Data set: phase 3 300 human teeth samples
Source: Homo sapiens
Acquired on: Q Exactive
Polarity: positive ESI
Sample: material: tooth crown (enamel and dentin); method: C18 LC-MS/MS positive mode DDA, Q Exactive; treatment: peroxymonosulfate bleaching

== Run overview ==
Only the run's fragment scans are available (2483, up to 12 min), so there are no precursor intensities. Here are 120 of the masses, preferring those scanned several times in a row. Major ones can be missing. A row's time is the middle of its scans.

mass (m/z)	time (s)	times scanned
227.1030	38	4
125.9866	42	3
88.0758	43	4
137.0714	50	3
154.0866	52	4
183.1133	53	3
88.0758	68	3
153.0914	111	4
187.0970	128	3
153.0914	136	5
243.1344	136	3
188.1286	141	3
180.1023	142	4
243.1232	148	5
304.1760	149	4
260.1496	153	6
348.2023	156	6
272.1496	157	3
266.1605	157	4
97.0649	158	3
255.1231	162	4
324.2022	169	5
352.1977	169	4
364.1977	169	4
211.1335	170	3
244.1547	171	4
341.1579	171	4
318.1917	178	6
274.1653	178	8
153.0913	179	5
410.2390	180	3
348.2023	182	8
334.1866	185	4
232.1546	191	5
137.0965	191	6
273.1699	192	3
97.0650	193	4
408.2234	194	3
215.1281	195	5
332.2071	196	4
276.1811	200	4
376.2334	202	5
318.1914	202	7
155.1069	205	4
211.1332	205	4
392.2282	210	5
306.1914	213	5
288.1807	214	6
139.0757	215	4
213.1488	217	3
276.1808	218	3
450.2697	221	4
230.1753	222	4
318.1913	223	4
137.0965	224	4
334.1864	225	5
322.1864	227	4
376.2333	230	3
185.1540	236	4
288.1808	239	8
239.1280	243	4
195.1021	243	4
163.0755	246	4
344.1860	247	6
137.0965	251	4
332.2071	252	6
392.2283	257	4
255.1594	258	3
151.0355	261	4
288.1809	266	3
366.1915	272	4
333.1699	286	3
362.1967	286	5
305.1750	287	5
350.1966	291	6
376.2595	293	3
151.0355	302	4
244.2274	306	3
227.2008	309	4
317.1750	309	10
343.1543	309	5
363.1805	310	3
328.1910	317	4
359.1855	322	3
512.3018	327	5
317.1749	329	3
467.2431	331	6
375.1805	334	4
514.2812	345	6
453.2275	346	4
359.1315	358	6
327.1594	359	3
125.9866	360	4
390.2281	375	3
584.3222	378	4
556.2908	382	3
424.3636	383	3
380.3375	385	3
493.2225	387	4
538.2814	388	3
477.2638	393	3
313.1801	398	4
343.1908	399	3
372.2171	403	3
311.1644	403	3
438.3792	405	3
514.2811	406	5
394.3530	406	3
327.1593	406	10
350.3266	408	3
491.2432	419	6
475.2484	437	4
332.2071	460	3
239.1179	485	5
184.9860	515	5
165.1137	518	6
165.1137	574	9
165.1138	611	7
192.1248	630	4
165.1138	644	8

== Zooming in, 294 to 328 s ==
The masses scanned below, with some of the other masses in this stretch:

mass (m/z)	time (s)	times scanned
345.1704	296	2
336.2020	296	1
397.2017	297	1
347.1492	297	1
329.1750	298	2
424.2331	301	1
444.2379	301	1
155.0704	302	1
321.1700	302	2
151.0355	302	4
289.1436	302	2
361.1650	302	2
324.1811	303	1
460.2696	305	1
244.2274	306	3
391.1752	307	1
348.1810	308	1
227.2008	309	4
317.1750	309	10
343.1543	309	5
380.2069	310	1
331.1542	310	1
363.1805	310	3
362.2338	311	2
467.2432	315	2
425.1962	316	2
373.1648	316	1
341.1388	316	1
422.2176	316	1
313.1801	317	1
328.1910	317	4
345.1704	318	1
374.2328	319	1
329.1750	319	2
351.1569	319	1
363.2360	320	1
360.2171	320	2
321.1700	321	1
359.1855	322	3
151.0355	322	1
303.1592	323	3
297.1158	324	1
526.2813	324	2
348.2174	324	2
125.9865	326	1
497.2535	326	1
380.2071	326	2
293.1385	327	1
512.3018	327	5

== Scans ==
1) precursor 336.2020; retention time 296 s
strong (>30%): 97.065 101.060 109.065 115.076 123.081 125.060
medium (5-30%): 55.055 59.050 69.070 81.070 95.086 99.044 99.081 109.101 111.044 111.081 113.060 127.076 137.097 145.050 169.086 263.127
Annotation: C15H30NO7+; most likely C15H26O7 as [M+NH4]+. No structure assigned.

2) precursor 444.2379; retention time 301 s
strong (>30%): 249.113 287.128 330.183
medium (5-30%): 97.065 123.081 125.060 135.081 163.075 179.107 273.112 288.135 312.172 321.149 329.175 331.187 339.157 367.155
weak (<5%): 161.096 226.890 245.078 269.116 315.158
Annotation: Best ion formula, uncertain: C25H34NO6+. A better scan would help confirm this.

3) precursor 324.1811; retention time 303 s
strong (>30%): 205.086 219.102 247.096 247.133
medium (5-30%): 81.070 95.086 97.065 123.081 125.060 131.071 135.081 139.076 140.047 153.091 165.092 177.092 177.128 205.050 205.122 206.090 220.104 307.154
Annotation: The ion is C17H26NO5+.

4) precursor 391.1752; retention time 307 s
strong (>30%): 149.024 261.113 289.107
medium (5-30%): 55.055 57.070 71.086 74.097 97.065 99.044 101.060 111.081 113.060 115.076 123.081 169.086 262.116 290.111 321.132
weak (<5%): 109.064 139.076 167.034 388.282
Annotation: C21H27O7+; most likely C21H26O7 as [M+H]+. No structure assigned.

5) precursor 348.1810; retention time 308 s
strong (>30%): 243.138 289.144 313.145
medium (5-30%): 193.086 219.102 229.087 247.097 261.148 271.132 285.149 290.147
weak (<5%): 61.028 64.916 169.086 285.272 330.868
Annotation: C19H26NO5+; most likely C19H22O5 as [M+NH4]+. No structure assigned.

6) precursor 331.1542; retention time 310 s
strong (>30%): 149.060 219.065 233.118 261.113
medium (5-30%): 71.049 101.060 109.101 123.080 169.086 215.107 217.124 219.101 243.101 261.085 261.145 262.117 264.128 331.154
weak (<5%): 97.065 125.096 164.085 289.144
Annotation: The ion is C19H23O5+.

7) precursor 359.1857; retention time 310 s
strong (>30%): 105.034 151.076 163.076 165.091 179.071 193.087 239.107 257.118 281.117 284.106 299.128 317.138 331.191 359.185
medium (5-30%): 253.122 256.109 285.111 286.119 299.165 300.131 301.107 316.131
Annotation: C21H27O5+; most likely C21H26O5 as [M+H]+. No structure assigned.

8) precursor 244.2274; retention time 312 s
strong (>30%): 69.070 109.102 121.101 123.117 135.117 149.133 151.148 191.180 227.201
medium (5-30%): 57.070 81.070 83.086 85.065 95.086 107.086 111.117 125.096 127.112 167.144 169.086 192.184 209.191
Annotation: The ion is C14H30NO2+.

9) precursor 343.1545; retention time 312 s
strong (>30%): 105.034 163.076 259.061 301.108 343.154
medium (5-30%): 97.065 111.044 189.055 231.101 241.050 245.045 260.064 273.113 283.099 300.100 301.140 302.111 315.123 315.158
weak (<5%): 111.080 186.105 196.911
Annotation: The ion is C20H23O5+.

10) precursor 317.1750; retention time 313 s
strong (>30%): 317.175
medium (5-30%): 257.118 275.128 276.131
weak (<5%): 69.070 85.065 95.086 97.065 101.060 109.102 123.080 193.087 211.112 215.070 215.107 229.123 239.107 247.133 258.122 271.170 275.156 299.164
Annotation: C19H25O4+; most likely C19H24O4 as [M+H]+. No structure assigned.

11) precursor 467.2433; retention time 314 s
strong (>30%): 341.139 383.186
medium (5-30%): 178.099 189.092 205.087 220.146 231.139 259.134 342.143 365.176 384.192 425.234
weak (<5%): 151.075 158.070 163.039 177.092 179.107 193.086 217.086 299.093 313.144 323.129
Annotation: The ion is C28H35O6+.

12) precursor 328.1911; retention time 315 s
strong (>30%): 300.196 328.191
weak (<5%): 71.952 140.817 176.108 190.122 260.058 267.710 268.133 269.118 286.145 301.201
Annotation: The ion is C20H26NO3+.

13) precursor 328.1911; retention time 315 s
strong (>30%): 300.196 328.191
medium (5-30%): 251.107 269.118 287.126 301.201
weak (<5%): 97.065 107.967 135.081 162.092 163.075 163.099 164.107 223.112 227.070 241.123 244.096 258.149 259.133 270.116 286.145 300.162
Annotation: The ion is C20H26NO3+.

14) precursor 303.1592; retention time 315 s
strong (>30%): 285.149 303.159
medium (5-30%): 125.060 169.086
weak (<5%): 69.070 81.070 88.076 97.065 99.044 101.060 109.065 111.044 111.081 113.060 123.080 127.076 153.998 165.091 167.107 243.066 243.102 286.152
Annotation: The ion is C18H23O4+.

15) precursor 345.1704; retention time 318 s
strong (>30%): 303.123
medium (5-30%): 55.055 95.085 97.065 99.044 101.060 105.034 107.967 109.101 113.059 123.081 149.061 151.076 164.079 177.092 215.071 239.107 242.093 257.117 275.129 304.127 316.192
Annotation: C20H25O5+; most likely C20H24O5 as [M+H]+. No structure assigned.

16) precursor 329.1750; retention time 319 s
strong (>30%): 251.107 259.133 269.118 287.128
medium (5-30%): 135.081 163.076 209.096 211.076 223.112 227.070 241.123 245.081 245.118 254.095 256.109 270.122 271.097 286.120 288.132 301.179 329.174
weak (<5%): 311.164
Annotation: The ion is C20H25O4+.

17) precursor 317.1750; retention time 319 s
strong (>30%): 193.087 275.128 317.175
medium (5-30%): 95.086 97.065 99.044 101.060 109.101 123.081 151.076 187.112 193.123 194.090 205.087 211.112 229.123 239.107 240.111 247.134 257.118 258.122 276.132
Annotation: C19H25O4+; most likely C19H24O4 as [M+H]+. No structure assigned.

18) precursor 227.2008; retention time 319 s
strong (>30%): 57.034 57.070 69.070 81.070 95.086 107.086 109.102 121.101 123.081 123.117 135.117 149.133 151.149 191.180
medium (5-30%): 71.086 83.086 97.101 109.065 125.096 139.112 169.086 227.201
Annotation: C14H27O2+; most likely C14H26O2 as [M+H]+. No structure assigned.

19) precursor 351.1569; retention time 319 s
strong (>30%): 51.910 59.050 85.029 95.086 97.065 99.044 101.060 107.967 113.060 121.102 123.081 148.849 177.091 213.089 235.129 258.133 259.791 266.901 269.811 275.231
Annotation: The ion is C20H24NaO4+. This ion alone may not settle the call.

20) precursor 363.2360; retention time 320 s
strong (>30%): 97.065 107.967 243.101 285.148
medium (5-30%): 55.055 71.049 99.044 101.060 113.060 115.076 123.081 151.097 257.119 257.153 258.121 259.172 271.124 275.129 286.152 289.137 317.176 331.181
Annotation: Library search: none. No formula scored well. Low-mass fragments fit 151.097 C6H15O4+, 113.060 C6H9O2+, 101.060 C5H9O2+, 99.044 C5H7O2+, 97.065 C6H9O+.

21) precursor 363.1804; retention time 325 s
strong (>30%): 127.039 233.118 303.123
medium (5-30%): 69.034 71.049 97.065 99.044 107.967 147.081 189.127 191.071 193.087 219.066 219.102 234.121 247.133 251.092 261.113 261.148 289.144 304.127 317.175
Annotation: C20H27O6+; most likely C20H26O6 as [M+H]+. No structure assigned.

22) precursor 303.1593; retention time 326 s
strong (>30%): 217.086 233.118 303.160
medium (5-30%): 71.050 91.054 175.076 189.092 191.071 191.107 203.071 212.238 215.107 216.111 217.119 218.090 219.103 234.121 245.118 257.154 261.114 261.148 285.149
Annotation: The ion is C18H23O4+.

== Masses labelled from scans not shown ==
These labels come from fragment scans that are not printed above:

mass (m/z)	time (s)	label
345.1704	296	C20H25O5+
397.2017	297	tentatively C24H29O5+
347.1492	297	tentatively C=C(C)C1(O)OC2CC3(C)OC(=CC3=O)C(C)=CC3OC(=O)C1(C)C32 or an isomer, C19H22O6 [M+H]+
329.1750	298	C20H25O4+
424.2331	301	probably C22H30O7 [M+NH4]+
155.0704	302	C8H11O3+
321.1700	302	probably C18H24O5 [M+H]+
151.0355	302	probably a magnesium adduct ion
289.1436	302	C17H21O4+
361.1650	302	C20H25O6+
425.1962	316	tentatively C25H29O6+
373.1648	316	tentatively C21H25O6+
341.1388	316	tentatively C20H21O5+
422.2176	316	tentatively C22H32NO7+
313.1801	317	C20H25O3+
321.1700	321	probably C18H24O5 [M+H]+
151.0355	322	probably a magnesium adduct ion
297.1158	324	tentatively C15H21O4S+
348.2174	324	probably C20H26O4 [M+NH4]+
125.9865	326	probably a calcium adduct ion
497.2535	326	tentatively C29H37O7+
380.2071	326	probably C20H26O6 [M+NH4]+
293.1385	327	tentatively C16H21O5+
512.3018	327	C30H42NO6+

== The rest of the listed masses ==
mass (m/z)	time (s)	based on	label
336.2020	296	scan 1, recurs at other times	probably C15H26O7 [M+NH4]+ (perhaps background, or a peak's tail)
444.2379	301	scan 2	tentatively C25H34NO6+
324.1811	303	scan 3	C17H26NO5+
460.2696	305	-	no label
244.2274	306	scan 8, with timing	probably [M+NH4]+ of the molecule that gives 227.2008 (C14H26O2)
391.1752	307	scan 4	probably C21H26O7 [M+H]+
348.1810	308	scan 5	probably C19H22O5 [M+NH4]+
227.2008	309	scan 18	probably C14H26O2 [M+H]+
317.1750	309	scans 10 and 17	probably C19H24O4 [M+H]+
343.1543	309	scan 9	C20H23O5+
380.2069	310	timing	probably [M+NH4]+ of the molecule that gives 363.1805 (C20H26O6)
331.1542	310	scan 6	C19H23O5+
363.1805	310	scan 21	probably C20H26O6 [M+H]+
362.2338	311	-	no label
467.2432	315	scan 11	C28H35O6+
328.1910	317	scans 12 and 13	C20H26NO3+
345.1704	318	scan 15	probably C20H24O5 [M+H]+
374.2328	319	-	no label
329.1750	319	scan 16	C20H25O4+
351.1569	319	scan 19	probably C20H24NaO4+
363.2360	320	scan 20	no label
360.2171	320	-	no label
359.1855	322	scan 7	probably C21H26O5 [M+H]+
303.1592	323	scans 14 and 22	C18H23O4+
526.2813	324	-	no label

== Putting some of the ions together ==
- At 309 s, 2 masses probably come from one molecule, C14H26O2: 227.2008 [M+H]+ and 244.2274 [M+NH4]+.
- At 310 s, 2 masses probably come from one molecule, C20H26O6: 363.1805 [M+H]+ and 380.2069 [M+NH4]+.